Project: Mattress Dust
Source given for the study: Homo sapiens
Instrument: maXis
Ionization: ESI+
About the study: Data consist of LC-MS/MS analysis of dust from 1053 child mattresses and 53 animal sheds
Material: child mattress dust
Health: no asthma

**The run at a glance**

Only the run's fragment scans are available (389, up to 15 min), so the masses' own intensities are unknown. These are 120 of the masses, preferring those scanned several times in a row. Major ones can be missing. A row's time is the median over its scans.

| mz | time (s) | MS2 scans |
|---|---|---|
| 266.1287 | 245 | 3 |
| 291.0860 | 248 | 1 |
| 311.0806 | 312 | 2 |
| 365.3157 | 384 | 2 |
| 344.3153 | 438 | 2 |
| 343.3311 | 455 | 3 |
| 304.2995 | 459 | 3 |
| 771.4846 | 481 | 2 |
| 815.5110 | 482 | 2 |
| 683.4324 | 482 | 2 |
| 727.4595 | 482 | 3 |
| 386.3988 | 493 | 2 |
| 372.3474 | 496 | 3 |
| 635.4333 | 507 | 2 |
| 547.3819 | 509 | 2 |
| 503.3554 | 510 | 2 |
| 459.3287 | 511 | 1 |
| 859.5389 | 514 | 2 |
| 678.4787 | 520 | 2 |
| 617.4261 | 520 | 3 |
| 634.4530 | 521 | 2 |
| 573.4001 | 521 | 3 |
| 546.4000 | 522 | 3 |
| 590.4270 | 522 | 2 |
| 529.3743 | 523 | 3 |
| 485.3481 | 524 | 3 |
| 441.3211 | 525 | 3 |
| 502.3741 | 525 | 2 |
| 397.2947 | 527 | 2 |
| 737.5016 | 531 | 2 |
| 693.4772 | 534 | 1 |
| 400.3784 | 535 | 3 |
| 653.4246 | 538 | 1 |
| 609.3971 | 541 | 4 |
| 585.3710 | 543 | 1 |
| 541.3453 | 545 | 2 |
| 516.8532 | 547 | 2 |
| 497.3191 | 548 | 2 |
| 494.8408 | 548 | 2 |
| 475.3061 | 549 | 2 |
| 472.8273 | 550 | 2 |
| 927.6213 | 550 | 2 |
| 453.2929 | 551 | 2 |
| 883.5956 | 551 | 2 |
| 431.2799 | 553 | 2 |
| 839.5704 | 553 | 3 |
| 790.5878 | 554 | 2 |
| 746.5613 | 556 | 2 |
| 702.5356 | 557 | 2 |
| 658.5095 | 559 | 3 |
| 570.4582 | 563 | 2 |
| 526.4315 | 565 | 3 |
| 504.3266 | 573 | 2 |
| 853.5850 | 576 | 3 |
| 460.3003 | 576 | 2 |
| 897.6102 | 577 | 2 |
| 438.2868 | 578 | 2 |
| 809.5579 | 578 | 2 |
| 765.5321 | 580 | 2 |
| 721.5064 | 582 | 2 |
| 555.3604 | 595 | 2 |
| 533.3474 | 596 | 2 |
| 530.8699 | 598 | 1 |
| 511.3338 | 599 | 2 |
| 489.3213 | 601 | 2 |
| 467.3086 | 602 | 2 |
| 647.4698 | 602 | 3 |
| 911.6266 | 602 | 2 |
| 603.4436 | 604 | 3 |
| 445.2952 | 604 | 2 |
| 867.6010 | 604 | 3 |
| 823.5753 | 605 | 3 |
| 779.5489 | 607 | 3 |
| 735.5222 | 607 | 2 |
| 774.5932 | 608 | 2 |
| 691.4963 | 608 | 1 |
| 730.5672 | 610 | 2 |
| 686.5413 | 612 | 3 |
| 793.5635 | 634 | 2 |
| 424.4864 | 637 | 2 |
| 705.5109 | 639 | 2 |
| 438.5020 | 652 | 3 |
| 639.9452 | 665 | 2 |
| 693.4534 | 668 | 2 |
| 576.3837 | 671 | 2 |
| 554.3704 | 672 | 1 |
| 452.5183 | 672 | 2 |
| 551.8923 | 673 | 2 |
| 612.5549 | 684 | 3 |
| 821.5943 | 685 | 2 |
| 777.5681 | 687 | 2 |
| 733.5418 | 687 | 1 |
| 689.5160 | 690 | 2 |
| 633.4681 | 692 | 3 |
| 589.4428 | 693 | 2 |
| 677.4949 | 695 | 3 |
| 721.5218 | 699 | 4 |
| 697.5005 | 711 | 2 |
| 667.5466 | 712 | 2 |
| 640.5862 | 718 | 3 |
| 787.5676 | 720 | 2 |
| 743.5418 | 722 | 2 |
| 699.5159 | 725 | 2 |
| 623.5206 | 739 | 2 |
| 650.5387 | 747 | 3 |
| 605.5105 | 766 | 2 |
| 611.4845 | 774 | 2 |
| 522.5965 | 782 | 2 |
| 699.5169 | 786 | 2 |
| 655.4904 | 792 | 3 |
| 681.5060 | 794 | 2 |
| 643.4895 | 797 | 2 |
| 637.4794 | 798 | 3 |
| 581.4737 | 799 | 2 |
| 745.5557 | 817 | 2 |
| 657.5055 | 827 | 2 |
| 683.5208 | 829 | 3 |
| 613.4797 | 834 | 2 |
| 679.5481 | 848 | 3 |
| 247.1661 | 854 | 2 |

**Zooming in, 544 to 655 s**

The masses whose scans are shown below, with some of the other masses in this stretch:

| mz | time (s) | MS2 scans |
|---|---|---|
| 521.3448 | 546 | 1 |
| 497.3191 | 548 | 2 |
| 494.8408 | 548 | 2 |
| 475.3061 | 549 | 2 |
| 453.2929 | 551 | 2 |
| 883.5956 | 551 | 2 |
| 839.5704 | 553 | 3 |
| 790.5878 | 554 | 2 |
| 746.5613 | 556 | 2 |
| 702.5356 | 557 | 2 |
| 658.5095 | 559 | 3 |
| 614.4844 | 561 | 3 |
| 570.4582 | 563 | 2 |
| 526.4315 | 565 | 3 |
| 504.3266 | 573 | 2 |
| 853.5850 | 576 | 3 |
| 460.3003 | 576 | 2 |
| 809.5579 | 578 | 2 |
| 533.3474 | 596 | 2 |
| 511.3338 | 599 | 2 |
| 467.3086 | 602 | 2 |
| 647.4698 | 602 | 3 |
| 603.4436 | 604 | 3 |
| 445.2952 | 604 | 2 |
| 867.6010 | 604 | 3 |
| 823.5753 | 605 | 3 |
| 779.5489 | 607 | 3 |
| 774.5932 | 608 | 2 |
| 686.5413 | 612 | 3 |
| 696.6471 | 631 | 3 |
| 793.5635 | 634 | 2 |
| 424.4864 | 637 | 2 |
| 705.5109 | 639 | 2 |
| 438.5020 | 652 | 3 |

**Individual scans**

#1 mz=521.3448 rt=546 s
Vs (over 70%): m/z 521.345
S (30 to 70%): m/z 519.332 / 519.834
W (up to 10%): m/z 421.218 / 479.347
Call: Tentative composition C28H50NaO7+. This scan alone may not settle the call.

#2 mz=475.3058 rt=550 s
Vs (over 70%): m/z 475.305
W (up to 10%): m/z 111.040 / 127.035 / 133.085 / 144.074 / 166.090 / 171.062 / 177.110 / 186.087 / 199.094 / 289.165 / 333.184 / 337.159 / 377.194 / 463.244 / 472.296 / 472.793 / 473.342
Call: Tentative composition C28H43O6+.

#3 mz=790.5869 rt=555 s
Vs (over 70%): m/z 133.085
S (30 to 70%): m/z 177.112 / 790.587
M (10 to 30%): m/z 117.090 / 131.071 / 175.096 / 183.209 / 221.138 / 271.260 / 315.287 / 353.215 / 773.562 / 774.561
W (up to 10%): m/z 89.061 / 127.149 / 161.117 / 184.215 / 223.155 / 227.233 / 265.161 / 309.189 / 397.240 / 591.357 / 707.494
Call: Tentative composition C39H84NO14+. Estimated probability 0.67.
Structure candidates for C39H80O14 [M+NH4]+, most likely first:
- 22% CCCCCCCCCCCCCOCCOCCOCCOCCOCCOCCOCCOCCOCCOCCOCCOCCOCCO
- 4% CC(C)CCCCCCCCCCOCCOCCOCCOCCOCCOCCOCCOCCOCCOCCOCCOCCOCCO
- 74% not listed
Annotated peaks:
- 89.061 = C4H9O2+
- 117.090 = C6H13O2+
- 127.149 = C9H19+
- 131.071 = C6H11O3+
- 133.085 = C6H13O3+
- 161.117 = C8H17O3+
- 175.096 = C8H15O4+
- 177.112 = C8H17O4+
- 183.209 = C13H27+
- 221.138 = C10H21O5+
- 223.155 = C10H23O5+
- 265.161 = C19H21O+
- 271.260 = C17H35O2+
- 309.189 = C14H29O7+
- 315.287 = C19H39O3+
- 353.215 = C16H33O8+
- 591.357 = C26H55O14+
- 773.562 = C39H81O14+
- 774.561 = C38H80NO14+
- 790.587 = precursor

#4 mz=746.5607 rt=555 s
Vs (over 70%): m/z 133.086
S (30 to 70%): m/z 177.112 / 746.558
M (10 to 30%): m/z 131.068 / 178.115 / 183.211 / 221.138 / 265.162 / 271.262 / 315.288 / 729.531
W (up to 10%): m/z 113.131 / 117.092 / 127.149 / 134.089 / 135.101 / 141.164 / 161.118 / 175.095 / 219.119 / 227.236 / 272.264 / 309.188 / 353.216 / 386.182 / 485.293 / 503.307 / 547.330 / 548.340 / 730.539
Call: Tentative composition C37H80NO13+. Estimated probability 0.53.
Structure candidates for C37H76O13 [M+NH4]+, most likely first:
- 28% CCCCCCCCCCCCCOCCOCCOCCOCCOCCOCCOCCOCCOCCOCCOCCOCCO
- 4% CC(C)CCCCCCCCCCOCCOCCOCCOCCOCCOCCOCCOCCOCCOCCOCCOCCO
- 3% CCCCCCC(CCCCC)COCCOCCOCCOCCOCCOCCOCCOCCOCCOCCOCCOCCO
- 65% not listed
Annotated peaks:
- 113.131 = C8H17+
- 117.092 = C6H13O2+
- 127.149 = C9H19+
- 133.086 = C6H13O3+
- 135.101 = C6H15O3+
- 141.164 = C10H21+
- 161.118 = C8H17O3+
- 175.095 = C8H15O4+
- 177.112 = C8H17O4+
- 183.211 = C13H27+
- 221.138 = C10H21O5+
- 227.236 = C15H31O+
- 265.162 = C12H25O6+
- 271.262 = C17H35O2+
- 315.288 = C19H39O3+
- 353.216 = C16H33O8+
- 503.307 = C22H47O12+
- 547.330 = C24H51O13+
- 729.531 = C37H77O13+
- 746.558 = precursor

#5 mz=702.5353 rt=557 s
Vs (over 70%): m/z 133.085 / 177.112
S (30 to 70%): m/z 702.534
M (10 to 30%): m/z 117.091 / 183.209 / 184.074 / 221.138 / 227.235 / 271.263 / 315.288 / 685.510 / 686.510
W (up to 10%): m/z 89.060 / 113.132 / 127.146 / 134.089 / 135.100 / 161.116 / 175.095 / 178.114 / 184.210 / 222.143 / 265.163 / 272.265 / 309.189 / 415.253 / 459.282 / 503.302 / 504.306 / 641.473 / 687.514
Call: Tentative composition C35H76NO12+. Estimated probability 0.81. Likely class: Organooxygen compounds.
Annotated peaks:
- 89.060 = C4H9O2+
- 113.132 = C8H17+
- 117.091 = C6H13O2+
- 133.085 = C6H13O3+
- 161.116 = C8H17O3+
- 177.112 = C8H17O4+
- 183.209 = C13H27+
- 221.138 = C10H21O5+
- 227.235 = C15H31O+
- 265.163 = C12H25O6+
- 271.263 = C17H35O2+
- 309.189 = C14H29O7+
- 315.288 = C19H39O3+
- 459.282 = C20H43O11+
- 503.302 = C22H47O12+
- 504.306 = C21H46NO12+
- 685.510 = C35H73O12+
- 702.534 = precursor

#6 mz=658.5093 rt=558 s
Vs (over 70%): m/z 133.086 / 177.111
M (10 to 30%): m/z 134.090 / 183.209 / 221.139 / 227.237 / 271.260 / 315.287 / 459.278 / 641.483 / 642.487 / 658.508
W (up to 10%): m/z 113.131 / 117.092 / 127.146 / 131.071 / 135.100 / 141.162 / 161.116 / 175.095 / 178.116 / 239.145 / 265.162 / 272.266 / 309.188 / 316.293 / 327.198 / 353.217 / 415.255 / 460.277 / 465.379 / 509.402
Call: [M+NH4]+ of C33H68O11; a weak lead is C13-Alcohol-10-ethoxylate, CCCCCCCCCCCCCOCCOCCOCCOCCOCCOCCOCCOCCOCCOCCO or something close to it. Estimated probability 0.52. Likely class: Organooxygen compounds.
Structure candidates for C33H68O11 [M+NH4]+, most likely first:
- 41% C13-Alcohol-10-ethoxylate, CCCCCCCCCCCCCOCCOCCOCCOCCOCCOCCOCCOCCOCCOCCO
- 4% CC(C)CCCCCCCCCCOCCOCCOCCOCCOCCOCCOCCOCCOCCOCCO
- 55% not listed
Annotated peaks:
- 113.131 = C8H17+
- 117.092 = C6H13O2+
- 127.146 = C9H19+
- 131.071 = C6H11O3+
- 133.086 = C6H13O3+
- 175.095 = C8H15O4+
- 177.111 = C8H17O4+
- 183.209 = C13H27+
- 221.139 = C10H21O5+
- 227.237 = C15H31O+
- 271.260 = C17H35O2+
- 315.287 = C19H39O3+
- 353.217 = C16H33O8+
- 415.255 = C18H39O10+
- 459.278 = C20H43O11+
- 509.402 = C27H57O8+
- 641.483 = C33H69O11+
- 658.508 = precursor

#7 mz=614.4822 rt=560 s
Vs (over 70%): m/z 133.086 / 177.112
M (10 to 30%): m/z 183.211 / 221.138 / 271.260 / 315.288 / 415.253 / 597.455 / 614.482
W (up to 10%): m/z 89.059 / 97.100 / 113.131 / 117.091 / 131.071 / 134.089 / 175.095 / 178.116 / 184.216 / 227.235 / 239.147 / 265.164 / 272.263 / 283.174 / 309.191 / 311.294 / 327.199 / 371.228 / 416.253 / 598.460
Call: [M+NH4]+ of C31H64O10; a weak lead is CCCCCCCCCCCCCOCCOCCOCCOCCOCCOCCOCCOCCOCCO or something close to it. Estimated probability 0.51. Likely class: Organooxygen compounds.
Structure candidates for C31H64O10 [M+NH4]+, most likely first:
- 37% CCCCCCCCCCCCCOCCOCCOCCOCCOCCOCCOCCOCCOCCO
- 6% CC(C)CCCCCCCCCCOCCOCCOCCOCCOCCOCCOCCOCCOCCO
- 4% CCCCCCCCCCC(C)COCCOCCOCCOCCOCCOCCOCCOCCOCCO
- 53% not listed
Annotated peaks:
- 89.059 = C4H9O2+
- 97.100 = C7H13+
- 113.131 = C8H17+
- 117.091 = C6H13O2+
- 131.071 = C6H11O3+
- 133.086 = C6H13O3+
- 175.095 = C8H15O4+
- 177.112 = C8H17O4+
- 183.211 = C13H27+
- 221.138 = C10H21O5+
- 227.235 = C15H31O+
- 239.147 = C10H23O6+
- 265.164 = C12H25O6+
- 271.260 = C17H35O2+
- 283.174 = C12H27O7+
- 309.191 = C14H29O7+
- 311.294 = C20H39O2+
- 315.288 = C19H39O3+
- 371.228 = C16H35O9+
- 415.253 = C18H39O10+
- 416.253 = C17H38NO10+
- 597.455 = C31H65O10+
- 614.482 = precursor

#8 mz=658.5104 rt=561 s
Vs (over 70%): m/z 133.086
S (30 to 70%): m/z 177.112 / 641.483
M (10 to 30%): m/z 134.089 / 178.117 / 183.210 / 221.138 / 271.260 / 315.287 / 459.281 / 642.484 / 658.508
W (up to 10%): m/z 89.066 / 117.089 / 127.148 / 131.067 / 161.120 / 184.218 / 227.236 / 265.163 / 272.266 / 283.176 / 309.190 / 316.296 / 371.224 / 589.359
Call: [M+NH4]+ of C33H68O11; a weak lead is C13-Alcohol-10-ethoxylate, CCCCCCCCCCCCCOCCOCCOCCOCCOCCOCCOCCOCCOCCOCCO or something close to it. Estimated probability 0.52. Likely class: Organooxygen compounds.
Structure candidates for C33H68O11 [M+NH4]+, most likely first:
- 41% C13-Alcohol-10-ethoxylate, CCCCCCCCCCCCCOCCOCCOCCOCCOCCOCCOCCOCCOCCOCCO
- 4% CC(C)CCCCCCCCCCOCCOCCOCCOCCOCCOCCOCCOCCOCCOCCO
- 55% not listed
Annotated peaks:
- 117.089 = C6H13O2+
- 127.148 = C9H19+
- 133.086 = C6H13O3+
- 177.112 = C8H17O4+
- 183.210 = C13H27+
- 221.138 = C10H21O5+
- 227.236 = C15H31O+
- 265.163 = C12H25O6+
- 271.260 = C17H35O2+
- 283.176 = C12H27O7+
- 309.190 = C14H29O7+
- 315.287 = C19H39O3+
- 371.224 = C16H35O9+
- 459.281 = C20H43O11+
- 641.483 = C33H69O11+
- 658.508 = precursor

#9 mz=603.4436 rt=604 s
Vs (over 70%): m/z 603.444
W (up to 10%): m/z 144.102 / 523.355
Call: Tentative composition C31H64NaO9+. This scan alone may not settle the call. Estimated probability 0.73.
Structure candidates for C31H64O9 [M+Na]+, most likely first:
- 23% CCCCCCCCCCCCCCCOCCOCCOCCOCCOCCOCCOCCOCCO
- 11% CCCCCCCCCCCCCOCCOCCOCCOCCOCCOCCOCCOCCOCC
- 4% CCCCCCCCCCCCOCC(C)OCC(C)OCC(C)OCCOCCOCCOCCOCCO
- 4% CCCCCCCCCCCCCOCC(C)OCC(C)OCCOCCOCCOCCOCCOCCO
- 58% not listed

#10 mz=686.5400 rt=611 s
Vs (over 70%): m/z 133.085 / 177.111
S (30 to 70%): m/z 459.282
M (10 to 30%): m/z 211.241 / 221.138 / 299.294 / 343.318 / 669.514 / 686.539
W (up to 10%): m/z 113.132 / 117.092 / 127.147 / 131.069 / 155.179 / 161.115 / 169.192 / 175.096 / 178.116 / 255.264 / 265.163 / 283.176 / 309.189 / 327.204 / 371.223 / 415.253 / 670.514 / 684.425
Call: Ion C35H76NO11+, likely [M+NH4]+ of C35H72O11; structure open. This scan alone may not settle the call. Estimated probability 0.76.
Structure candidates for C35H72O11 [M+NH4]+, most likely first:
- 33% CCCCCCCCCCCCCCCOCCOCCOCCOCCOCCOCCOCCOCCOCCOCCO
- 67% not listed
Annotated peaks:
- 113.132 = C8H17+
- 117.092 = C6H13O2+
- 127.147 = C9H19+
- 131.069 = C6H11O3+
- 133.085 = C6H13O3+
- 155.179 = C11H23+
- 175.096 = C8H15O4+
- 177.111 = C8H17O4+
- 211.241 = C15H31+
- 221.138 = C10H21O5+
- 265.163 = C12H25O6+
- 283.176 = C12H27O7+
- 299.294 = C19H39O2+
- 309.189 = C14H29O7+
- 343.318 = C21H43O3+
- 415.253 = C18H39O10+
- 459.282 = C20H43O11+
- 669.514 = C35H73O11+
- 686.539 = precursor

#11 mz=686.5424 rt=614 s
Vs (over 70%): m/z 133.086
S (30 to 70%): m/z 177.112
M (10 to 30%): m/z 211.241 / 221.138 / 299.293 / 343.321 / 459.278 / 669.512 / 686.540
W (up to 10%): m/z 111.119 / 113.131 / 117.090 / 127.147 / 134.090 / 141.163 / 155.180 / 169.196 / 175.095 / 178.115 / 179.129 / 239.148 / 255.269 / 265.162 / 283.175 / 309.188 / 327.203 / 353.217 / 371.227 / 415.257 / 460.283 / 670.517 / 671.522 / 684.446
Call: Ion C35H76NO11+, likely [M+NH4]+ of C35H72O11; structure open. This scan alone may not settle the call. Estimated probability 0.76.
Structure candidates for C35H72O11 [M+NH4]+, most likely first:
- 33% CCCCCCCCCCCCCCCOCCOCCOCCOCCOCCOCCOCCOCCOCCOCCO
- 67% not listed
Annotated peaks:
- 113.131 = C8H17+
- 117.090 = C6H13O2+
- 127.147 = C9H19+
- 133.086 = C6H13O3+
- 141.163 = C10H21+
- 155.180 = C11H23+
- 175.095 = C8H15O4+
- 177.112 = C8H17O4+
- 211.241 = C15H31+
- 221.138 = C10H21O5+
- 255.269 = C17H35O+
- 265.162 = C12H25O6+
- 283.175 = C12H27O7+
- 299.293 = C19H39O2+
- 343.321 = C21H43O3+
- 353.217 = C16H33O8+
- 371.227 = C16H35O9+
- 415.257 = C18H39O10+
- 459.278 = C20H43O11+
- 669.512 = C35H73O11+
- 670.517 = C34H72NO11+
- 686.540 = precursor

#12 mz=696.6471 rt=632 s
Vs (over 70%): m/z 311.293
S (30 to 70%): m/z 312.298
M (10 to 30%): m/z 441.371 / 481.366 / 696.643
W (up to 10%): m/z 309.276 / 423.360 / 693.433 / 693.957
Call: Tentative composition C43H86NO5+. Estimated probability 0.61.
Structure candidates for C43H86NO5 [M]+, most likely first:
- 29% 2-hydroxyethyl-methyl-bis(2-octadecanoyloxyethyl)azanium, CCCCCCCCCCCCCCCCCC(=O)OCC[N+](C)(CCO)CCOC(=O)CCCCCCCCCCCCCCCCC
- 71% not listed
Annotated peaks:
- 309.276 = C20H37O2+
- 311.293 = C20H39O2+
- 696.643 = precursor

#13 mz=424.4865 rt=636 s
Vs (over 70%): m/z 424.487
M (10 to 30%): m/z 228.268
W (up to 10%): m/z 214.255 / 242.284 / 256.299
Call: [M]+ of C29H62N; a weak lead is dimethyl-tetradecyl-tridecylazanium, CCCCCCCCCCCCCC[N+](C)(C)CCCCCCCCCCCCC or something close to it. Estimated probability 0.50.
Structure candidates for C29H62N [M]+, most likely first:
- 34% dimethyl-tetradecyl-tridecylazanium, CCCCCCCCCCCCCC[N+](C)(C)CCCCCCCCCCCCC
- 3% CCCCCCCCCCCCCCC[N+](C)(C)CCCCCCCCCCCC (in silico)
- 63% not listed
Annotated peaks:
- 228.268 = C15H34N+
- 242.284 = C16H36N+
- 256.299 = C17H38N+
- 424.487 = precursor

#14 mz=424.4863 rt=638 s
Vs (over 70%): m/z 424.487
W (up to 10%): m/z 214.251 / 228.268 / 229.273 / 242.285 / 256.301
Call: [M]+ of C29H62N; a weak lead is dimethyl-tetradecyl-tridecylazanium, CCCCCCCCCCCCCC[N+](C)(C)CCCCCCCCCCCCC or something close to it. Estimated probability 0.50. Likely class: Organonitrogen compounds.
Structure candidates for C29H62N [M]+, most likely first:
- 34% dimethyl-tetradecyl-tridecylazanium, CCCCCCCCCCCCCC[N+](C)(C)CCCCCCCCCCCCC
- 3% CCCCCCCCCCCCCCC[N+](C)(C)CCCCCCCCCCCC (in silico)
- 63% not listed
Annotated peaks:
- 214.251 = C14H32N+
- 228.268 = C15H34N+
- 242.285 = C16H36N+
- 256.301 = C17H38N+
- 424.487 = precursor

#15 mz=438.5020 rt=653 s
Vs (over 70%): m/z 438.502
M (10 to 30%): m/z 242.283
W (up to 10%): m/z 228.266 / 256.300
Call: [M]+ of C30H64N; a weak lead is Dimethyl-ditetradecylammonium, CCCCCCCCCCCCCC[N+](C)(C)CCCCCCCCCCCCCC or something close to it. Estimated probability 0.67.
Annotated peaks:
- 228.266 = C15H34N+
- 242.283 = C16H36N+
- 256.300 = C17H38N+
- 438.502 = precursor

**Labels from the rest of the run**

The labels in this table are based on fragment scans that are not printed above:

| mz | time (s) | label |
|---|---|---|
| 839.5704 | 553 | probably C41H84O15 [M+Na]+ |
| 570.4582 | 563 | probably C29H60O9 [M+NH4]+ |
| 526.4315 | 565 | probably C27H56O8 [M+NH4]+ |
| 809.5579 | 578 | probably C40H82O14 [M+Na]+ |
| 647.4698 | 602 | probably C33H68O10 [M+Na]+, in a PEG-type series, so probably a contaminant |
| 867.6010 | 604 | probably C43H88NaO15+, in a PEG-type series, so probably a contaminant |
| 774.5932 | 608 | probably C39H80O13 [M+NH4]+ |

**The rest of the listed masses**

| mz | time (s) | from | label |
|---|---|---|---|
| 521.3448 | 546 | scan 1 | tentatively C28H50NaO7+ |
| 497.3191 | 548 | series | likely a PEG-type polymer or detergent, one of a series with steps of C2H4O |
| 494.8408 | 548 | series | likely a PEG-type polymer or detergent, one of a series with steps of C2H4O |
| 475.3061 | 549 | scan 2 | tentatively C28H43O6+, in a PEG-type series, so probably a contaminant |
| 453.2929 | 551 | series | likely a PEG-type polymer or detergent, one of a series with steps of C2H4O |
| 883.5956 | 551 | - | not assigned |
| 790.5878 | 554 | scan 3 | tentatively C39H84NO14+ |
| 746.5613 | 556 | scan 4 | tentatively C37H80NO13+ |
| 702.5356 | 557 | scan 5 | tentatively C35H76NO12+ |
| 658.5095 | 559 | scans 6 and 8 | tentatively C13-Alcohol-10-ethoxylate or an isomer, C33H68O11 [M+NH4]+, usually a lab contaminant |
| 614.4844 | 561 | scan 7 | tentatively CCCCCCCCCCCCCOCCOCCOCCOCCOCCOCCOCCOCCOCCO or an isomer, C31H64O10 [M+NH4]+, usually a lab contaminant |
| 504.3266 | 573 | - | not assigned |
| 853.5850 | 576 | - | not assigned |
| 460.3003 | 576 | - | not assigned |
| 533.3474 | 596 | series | likely a PEG-type polymer or detergent, one of a series with steps of C2H4O |
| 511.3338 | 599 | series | likely a PEG-type polymer or detergent, one of a series with steps of C2H4O |
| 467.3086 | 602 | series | likely a PEG-type polymer or detergent, one of a series with steps of C2H4O |
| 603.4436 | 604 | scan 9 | tentatively C31H64NaO9+, in a PEG-type series, so probably a contaminant |
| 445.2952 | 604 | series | likely a PEG-type polymer or detergent, one of a series with steps of C2H4O |
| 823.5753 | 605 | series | likely a PEG-type polymer or detergent, one of a series with steps of C2H4O |
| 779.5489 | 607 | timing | probably [M+Na]+ of the molecule that gives 774.5932 (C39H80O13) |
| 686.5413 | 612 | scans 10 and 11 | probably C35H72O11 [M+NH4]+ |
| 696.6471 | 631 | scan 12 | tentatively C43H86NO5+ |
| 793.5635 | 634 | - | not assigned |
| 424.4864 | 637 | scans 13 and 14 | tentatively dimethyl-tetradecyl-tridecylazanium or an isomer, C29H62N [M]+ |
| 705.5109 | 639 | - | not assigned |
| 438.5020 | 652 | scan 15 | tentatively Dimethyl-ditetradecylammonium or an isomer, C30H64N [M]+, usually a lab contaminant |

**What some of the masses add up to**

- At 608 s, 2 masses probably come from one molecule, C39H80O13: 774.5932 [M+NH4]+ and 779.5489 [M+Na]+.